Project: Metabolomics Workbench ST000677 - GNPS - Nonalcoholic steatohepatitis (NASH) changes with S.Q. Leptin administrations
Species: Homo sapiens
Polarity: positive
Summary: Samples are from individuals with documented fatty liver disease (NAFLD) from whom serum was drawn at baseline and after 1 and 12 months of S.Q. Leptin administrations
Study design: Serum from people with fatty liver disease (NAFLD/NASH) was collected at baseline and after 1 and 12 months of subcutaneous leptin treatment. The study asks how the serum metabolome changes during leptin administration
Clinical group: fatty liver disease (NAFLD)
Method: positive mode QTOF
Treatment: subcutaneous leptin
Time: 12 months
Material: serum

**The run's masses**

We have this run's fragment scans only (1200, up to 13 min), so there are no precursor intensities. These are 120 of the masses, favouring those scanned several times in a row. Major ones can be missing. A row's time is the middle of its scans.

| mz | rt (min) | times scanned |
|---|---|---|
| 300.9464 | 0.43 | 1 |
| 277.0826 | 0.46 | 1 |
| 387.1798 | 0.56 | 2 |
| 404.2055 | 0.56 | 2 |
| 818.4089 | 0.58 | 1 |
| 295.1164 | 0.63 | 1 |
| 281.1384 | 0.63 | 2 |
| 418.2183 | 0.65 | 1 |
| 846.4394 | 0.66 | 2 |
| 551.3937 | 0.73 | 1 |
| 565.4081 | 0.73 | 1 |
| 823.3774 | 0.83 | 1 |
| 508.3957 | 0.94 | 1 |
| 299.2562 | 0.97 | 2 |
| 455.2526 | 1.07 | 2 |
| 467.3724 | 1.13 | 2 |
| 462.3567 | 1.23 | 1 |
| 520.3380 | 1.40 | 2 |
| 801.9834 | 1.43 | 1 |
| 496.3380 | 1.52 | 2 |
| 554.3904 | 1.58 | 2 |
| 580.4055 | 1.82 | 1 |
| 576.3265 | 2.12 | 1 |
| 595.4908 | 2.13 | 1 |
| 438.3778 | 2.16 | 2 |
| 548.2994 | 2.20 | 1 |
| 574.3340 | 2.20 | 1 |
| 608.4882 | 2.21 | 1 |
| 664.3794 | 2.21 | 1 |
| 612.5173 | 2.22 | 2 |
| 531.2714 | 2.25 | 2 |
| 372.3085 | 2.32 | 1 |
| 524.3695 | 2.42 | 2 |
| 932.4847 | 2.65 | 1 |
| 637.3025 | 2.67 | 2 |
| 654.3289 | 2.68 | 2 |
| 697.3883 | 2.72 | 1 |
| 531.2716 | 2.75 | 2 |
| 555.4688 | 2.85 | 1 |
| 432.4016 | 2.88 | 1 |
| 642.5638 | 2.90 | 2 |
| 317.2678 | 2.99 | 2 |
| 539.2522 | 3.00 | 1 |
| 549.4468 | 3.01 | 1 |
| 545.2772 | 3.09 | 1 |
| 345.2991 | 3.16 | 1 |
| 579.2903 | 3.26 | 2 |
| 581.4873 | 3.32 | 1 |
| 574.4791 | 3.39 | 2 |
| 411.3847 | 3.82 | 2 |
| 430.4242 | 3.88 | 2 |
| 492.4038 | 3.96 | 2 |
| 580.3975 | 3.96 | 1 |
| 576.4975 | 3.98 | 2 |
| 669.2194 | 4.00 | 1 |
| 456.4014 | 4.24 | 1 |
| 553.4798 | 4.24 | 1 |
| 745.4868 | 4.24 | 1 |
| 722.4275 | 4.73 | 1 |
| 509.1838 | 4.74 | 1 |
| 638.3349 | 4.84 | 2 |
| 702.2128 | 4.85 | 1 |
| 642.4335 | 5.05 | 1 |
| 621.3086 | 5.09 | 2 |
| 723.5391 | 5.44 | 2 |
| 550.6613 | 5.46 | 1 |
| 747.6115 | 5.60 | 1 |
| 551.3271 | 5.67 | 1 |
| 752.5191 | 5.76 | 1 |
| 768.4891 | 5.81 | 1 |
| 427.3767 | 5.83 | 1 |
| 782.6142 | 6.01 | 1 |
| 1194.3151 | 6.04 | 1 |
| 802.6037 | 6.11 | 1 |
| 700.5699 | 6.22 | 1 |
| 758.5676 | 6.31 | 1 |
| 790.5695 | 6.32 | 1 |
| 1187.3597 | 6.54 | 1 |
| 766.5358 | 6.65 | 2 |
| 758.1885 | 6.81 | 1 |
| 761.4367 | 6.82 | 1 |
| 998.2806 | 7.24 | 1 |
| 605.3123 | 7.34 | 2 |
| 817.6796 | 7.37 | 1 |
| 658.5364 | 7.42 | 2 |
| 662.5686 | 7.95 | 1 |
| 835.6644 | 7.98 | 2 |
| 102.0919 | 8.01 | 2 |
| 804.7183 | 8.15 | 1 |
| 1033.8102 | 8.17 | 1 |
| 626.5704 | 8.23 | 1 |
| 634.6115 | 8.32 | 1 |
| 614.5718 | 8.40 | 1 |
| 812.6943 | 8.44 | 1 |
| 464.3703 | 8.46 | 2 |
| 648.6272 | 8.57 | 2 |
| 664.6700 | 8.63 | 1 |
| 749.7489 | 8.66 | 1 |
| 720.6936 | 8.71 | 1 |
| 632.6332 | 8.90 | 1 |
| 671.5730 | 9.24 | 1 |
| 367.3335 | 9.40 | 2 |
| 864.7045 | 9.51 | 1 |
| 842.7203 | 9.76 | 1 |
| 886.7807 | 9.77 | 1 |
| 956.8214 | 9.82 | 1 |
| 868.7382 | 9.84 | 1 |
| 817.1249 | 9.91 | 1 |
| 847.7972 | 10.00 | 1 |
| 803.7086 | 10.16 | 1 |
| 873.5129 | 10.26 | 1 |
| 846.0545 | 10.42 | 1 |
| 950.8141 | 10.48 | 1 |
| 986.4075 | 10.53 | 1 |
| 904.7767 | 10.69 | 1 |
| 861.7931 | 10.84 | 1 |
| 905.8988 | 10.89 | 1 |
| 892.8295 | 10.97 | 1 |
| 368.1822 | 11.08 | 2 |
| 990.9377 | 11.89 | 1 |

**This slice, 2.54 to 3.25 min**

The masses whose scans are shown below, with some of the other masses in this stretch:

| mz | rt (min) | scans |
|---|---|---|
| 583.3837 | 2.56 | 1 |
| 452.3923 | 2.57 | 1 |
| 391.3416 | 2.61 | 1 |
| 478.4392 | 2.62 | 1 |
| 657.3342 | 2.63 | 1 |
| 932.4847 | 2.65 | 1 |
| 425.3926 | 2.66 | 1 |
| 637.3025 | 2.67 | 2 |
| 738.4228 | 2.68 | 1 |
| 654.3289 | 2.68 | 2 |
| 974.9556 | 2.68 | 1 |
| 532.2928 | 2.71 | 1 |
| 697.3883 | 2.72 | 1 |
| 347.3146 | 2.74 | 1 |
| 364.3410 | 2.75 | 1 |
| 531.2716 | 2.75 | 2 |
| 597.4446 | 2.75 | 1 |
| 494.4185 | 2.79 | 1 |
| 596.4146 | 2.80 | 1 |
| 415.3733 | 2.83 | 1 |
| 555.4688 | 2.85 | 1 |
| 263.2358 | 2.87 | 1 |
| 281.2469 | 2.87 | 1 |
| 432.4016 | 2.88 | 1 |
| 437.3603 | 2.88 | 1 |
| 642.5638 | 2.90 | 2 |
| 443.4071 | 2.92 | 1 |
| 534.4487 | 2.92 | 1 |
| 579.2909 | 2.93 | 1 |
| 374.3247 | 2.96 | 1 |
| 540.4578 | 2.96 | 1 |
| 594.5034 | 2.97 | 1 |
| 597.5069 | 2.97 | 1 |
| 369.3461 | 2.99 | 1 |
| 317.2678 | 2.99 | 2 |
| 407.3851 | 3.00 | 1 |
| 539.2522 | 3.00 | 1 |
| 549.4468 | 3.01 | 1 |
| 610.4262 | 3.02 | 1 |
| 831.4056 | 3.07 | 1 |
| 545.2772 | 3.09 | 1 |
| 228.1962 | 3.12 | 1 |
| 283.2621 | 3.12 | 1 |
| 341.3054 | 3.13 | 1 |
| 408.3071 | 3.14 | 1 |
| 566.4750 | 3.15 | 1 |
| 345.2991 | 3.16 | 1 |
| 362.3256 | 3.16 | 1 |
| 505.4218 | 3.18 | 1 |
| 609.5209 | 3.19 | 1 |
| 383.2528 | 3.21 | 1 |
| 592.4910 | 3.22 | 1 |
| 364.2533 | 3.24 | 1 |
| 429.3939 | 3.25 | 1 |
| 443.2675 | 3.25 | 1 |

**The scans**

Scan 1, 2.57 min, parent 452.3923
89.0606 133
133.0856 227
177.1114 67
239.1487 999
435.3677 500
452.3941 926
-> C24H54NO6+; most likely C24H50O6 as [M+NH4]+. No structure assigned. Class: Organooxygen compounds.
Assigned peaks:
239.1487: C10H23O6+
435.3677: C24H51O6+ (loss of NH3)
452.3941: precursor
Candidates for C24H50O6 [M+NH4]+, with the chance of each:
CCCCCCCCCCCCCCOCCOCCOCCOCCOCCO (0.43)
CCCCCCCCCCCCC(C)OCCOCCOCCOCCOCCO (in silico) (0.05)
something else (0.52)

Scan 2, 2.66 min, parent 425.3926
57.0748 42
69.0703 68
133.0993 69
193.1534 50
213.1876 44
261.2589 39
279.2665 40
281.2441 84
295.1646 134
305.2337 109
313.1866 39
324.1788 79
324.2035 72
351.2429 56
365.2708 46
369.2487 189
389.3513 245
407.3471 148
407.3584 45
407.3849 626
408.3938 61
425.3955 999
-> By mass alone: 69.0703 C5H9+.

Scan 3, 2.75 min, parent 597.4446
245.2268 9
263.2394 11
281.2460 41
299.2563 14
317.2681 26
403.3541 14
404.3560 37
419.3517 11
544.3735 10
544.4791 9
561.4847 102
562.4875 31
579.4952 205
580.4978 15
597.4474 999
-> Tentative composition C36H62NaO5+. Another ion of the same compound would help confirm this.

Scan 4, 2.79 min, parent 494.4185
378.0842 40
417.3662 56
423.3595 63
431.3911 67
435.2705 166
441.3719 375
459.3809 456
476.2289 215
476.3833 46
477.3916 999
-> Losses from the precursor: NH3 to 477.3916, H2O + NH3 to 459.3809. Formula candidates: C30H56NO4+, score 0.86. If right, neutral C30H52O4, [M+NH4]+. Under C30H56NO4+: peaks explained: 477.3916 C30H53O4+, 459.3809 C30H51O3+, 441.3719 C30H49O2+, 423.3595 C30H47O+.

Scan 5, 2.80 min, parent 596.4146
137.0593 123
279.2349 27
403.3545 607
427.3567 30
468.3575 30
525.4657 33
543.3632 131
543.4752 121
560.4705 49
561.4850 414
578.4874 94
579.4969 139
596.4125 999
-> C33H58NO8+; most likely C33H54O8 as [M+NH4]+. No structure assigned.
Assigned peaks:
137.0593: C8H9O2+
403.3545: C27H47O2+ (loss of C6H11NO6)
427.3567: C29H47O2+ (loss of C4H11NO6)
543.3632: C33H51O6+ (loss of 2 H2O + NH3)
596.4125: precursor

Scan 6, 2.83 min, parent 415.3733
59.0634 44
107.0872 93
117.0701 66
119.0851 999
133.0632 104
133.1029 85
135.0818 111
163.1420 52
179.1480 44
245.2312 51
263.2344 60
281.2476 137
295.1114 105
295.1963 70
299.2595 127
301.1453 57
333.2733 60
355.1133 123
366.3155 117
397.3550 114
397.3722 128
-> By mass alone: 119.0851 C9H11+, 117.0701 C9H9+.

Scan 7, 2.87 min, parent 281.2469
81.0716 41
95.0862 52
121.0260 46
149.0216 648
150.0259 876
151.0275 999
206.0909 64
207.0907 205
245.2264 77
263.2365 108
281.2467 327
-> Losses from the precursor: H2O to 263.2365. By mass alone: 95.0862 C7H11+.

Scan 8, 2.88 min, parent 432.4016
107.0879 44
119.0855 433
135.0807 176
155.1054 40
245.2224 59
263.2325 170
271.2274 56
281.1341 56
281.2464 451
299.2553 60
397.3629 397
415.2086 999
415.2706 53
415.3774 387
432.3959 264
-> Losses from the precursor: H2O + NH3 to 397.3629. By mass alone: 135.0807 C9H11O+, 119.0855 C9H11+.

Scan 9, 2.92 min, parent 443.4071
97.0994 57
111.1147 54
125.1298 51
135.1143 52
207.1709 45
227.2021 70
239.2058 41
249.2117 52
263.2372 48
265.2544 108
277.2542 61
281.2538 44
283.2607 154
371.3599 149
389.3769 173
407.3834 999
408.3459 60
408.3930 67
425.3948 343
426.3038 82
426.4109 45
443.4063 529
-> Tentative composition C27H55O4+. A better scan would help confirm this.

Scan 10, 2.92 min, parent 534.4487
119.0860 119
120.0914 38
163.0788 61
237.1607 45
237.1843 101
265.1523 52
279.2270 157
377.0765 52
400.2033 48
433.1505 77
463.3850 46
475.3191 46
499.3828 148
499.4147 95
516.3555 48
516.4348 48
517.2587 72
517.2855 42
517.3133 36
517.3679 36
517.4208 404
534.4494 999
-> Losses from the precursor: NH3 to 517.4208. By mass alone: 119.0860 C9H11+. Formula candidates: C28H60N3O6+, score 0.09.

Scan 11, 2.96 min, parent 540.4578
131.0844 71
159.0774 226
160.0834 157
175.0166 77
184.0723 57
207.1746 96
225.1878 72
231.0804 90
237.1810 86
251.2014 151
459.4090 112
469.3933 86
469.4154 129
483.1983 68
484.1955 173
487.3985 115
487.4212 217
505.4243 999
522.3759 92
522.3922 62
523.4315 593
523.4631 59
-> Losses from the precursor: NH3 to 523.4315. Formula candidates: C32H62NO5+, score 0.32.

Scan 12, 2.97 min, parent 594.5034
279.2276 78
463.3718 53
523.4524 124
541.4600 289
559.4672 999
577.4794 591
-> C36H68NO5+; most likely C36H64O5 as [M+NH4]+. No structure assigned.
Assigned peaks:
523.4524: C36H59O2+
541.4600: C36H61O3+ (loss of 2 H2O + NH3)
559.4672: C36H63O4+ (loss of H2O + NH3)
577.4794: C36H65O5+ (loss of NH3)

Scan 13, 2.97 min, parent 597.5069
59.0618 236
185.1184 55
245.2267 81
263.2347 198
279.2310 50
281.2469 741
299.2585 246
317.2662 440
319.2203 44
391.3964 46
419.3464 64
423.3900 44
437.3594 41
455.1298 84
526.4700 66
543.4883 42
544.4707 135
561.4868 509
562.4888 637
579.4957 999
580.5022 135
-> Tentative composition C36H69O6+.
Assigned peaks:
245.2267: C18H29+
263.2347: C18H31O+
279.2310: C18H31O2+
281.2469: C18H33O2+
299.2585: C18H35O3+
317.2662: C18H37O4+
437.3594: C27H49O4+ (loss of C9H20O2)
561.4868: C36H65O4+ (loss of 2 H2O)
579.4957: C36H67O5+ (loss of H2O)

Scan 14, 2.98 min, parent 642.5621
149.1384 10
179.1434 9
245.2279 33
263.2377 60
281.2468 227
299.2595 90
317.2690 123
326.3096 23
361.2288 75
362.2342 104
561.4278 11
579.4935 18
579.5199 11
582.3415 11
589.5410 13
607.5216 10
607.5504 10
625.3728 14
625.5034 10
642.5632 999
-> Tentative composition C38H76NO6+.
Assigned peaks:
179.1434: C12H19O+
263.2377: C18H31O+
281.2468: C18H33O2+
317.2690: C18H37O4+
579.4935: C36H67O5+
589.5410: C35H73O6+ (loss of C3H3N)
642.5632: precursor

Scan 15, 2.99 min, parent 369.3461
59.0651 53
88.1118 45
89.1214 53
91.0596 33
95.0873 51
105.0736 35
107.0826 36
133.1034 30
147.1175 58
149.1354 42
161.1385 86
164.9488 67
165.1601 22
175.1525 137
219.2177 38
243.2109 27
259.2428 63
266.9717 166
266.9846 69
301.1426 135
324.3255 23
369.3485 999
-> Losses from the precursor: CH3NO to 324.3255. By mass alone: 161.1385 C6H17N4O+, 147.1175 C11H15+, 88.1118 C5H14N+.

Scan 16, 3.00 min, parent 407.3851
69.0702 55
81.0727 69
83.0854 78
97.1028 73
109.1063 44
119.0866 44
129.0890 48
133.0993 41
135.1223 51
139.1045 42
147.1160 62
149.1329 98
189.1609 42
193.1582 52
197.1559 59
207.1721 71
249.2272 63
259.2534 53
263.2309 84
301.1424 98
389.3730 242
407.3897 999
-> Losses from the precursor: H2O to 389.3730. By mass alone: 149.1329 C11H17+, 147.1160 C11H15+, 83.0854 C6H11+, 69.0702 C5H9+.

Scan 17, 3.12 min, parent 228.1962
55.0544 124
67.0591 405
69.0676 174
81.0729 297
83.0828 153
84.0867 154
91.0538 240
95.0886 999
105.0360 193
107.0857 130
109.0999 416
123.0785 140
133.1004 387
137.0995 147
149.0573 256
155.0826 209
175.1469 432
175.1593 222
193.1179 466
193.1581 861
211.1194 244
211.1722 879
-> Losses from the precursor: H2O + NH3 to 193.1581. By mass alone: 55.0544 C4H7+.

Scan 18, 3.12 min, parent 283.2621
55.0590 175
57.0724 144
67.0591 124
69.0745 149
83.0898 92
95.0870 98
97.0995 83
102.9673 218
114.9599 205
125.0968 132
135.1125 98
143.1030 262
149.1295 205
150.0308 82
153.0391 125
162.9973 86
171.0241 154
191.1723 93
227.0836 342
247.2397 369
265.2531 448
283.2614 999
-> C18H35O2+; most likely C18H34O2 as [M+H]+. No structure assigned.

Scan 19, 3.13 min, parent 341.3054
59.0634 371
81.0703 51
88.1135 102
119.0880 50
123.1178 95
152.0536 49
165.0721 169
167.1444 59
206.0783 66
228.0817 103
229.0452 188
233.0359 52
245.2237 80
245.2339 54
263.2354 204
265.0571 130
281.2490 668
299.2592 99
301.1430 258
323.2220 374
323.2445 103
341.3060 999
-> Tentative composition C21H41O3+.

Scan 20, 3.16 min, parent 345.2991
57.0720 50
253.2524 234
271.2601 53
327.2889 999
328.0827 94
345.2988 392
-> A weak lead: MG 17:0, C20H40O4, [M+H]+.
Assigned peaks:
253.2524: C17H33O+ (loss of C3H8O3)
327.2889: C20H39O3+ (loss of H2O)
345.2988: precursor

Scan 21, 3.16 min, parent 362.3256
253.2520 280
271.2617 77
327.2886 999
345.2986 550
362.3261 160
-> Appears at about the same time as scan 20, and together they fit one molecule, C20H40O4, as [M+H]+ there and [M+NH4]+ here. Likely the lipid MG 17:0 (C20H40O4, [M+NH4]+).
Assigned peaks:
253.2520: C17H33O+
271.2617: C17H35O2+ (loss of C3H9NO2)
327.2886: C20H39O3+ (loss of H2O + NH3)
345.2986: C20H41O4+ (loss of NH3)
362.3261: precursor

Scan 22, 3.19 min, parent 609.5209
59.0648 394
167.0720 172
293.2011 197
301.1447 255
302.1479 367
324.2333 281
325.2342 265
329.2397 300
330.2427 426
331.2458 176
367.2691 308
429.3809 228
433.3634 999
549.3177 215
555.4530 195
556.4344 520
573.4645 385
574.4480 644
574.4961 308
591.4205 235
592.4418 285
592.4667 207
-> Tentative composition C36H69N2O5+. Another ion of the same compound would help confirm this.

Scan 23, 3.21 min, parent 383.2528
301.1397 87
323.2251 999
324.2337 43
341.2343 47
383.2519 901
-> Elutes with scan 21, and together they fit one molecule, C20H40O4, as [M+NH4]+ there and [M+K]+ here. So this ion is probably C20H40KO4+.

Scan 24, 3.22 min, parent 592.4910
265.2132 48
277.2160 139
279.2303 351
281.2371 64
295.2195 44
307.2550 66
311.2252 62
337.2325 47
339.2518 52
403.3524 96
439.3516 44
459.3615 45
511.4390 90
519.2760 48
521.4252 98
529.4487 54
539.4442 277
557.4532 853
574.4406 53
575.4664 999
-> C36H66NO5+; most likely C36H62O5 as [M+NH4]+. No structure assigned.
Assigned peaks:
277.2160: C18H29O2+
279.2303: C18H31O2+
339.2518: C20H35O4+
539.4442: C36H59O3+ (loss of 2 H2O + NH3)
557.4532: C36H61O4+ (loss of H2O + NH3)
575.4664: C36H63O5+ (loss of NH3)

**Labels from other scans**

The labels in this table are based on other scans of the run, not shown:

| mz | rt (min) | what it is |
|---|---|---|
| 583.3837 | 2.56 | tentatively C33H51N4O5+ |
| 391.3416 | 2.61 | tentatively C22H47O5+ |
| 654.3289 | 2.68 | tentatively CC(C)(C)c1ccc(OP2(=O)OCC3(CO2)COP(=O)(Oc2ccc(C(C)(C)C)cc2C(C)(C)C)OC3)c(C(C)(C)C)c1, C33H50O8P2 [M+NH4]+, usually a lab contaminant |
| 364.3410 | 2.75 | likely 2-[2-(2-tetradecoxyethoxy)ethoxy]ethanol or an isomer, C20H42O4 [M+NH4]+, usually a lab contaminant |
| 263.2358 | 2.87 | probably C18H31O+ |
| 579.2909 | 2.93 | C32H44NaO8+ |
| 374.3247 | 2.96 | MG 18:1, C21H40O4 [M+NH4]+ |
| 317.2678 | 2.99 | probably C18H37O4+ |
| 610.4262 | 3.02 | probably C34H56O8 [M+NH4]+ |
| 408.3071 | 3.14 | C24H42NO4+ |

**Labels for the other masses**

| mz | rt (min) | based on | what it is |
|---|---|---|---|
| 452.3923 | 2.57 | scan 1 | probably C24H50O6 [M+NH4]+, in a PEG-type series, so probably a contaminant |
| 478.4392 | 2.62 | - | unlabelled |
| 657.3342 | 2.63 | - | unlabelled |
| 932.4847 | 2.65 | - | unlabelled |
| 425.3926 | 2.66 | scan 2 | unlabelled |
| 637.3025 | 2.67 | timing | probably [M+H]+ of the molecule that gives 654.3289 (C33H50O8P2), usually a lab contaminant |
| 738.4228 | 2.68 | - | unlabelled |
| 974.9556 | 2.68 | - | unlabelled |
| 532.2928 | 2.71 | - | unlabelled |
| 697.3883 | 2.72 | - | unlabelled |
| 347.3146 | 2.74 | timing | probably [M+H]+ of the molecule that gives 364.3410 (likely 2-[2-(2-tetradecoxyethoxy)ethoxy]ethanol or an isomer), usually a lab contaminant |
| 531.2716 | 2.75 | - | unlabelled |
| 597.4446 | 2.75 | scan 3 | tentatively C36H62NaO5+ |
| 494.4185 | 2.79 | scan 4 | unlabelled |
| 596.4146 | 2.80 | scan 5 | probably C33H54O8 [M+NH4]+ |
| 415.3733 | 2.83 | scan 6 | unlabelled |
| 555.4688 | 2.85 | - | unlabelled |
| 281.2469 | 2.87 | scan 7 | unlabelled |
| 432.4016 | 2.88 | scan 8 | unlabelled |
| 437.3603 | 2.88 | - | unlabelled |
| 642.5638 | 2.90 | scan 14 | tentatively C38H76NO6+ |
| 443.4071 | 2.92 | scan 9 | tentatively C27H55O4+ |
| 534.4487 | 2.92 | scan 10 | unlabelled |
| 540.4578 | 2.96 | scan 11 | unlabelled |
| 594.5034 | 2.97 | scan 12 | probably C36H64O5 [M+NH4]+ |
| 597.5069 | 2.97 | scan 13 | tentatively C36H69O6+ |
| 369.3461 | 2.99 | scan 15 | unlabelled |
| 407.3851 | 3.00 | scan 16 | unlabelled |
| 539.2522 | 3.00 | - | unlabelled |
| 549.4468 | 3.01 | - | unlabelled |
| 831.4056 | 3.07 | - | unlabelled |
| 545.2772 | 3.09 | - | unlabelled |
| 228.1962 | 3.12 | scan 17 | unlabelled |
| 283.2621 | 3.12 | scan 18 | probably C18H34O2 [M+H]+ |
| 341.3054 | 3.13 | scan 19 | tentatively C21H41O3+ |
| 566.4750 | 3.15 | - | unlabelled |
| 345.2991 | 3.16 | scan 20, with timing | probably [M+H]+ of the molecule that gives 362.3256 (likely MG 17:0) |
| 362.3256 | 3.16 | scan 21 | likely MG 17:0, C20H40O4 [M+NH4]+ |
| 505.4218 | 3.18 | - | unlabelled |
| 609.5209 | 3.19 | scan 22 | tentatively C36H69N2O5+ |
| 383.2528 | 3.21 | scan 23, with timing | probably [M+K]+ of the molecule that gives 362.3256 (likely MG 17:0) |
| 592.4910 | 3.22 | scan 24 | probably C36H62O5 [M+NH4]+ |
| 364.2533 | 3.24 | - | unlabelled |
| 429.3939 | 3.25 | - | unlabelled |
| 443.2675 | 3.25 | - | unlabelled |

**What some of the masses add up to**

- At 2.68 min, 2 masses probably come from one molecule, tentatively CC(C)(C)c1ccc(OP2(=O)OCC3(CO2)COP(=O)(Oc2ccc(C(C)(C)C)cc2C(C)(C)C)OC3)c(C(C)(C)C)c1 (C33H50O8P2), usually a lab contaminant: 654.3289 [M+NH4]+ and 637.3025 [M+H]+.
- At 2.75 min, 2 masses probably come from one molecule, likely 2-[2-(2-tetradecoxyethoxy)ethoxy]ethanol or an isomer (C20H42O4), usually a lab contaminant: 364.3410 [M+NH4]+ and 347.3146 [M+H]+.
- At 3.16 min, 3 masses probably come from one molecule, likely MG 17:0 (C20H40O4): 362.3256 [M+NH4]+, 345.2991 [M+H]+ and 383.2528 [M+K]+.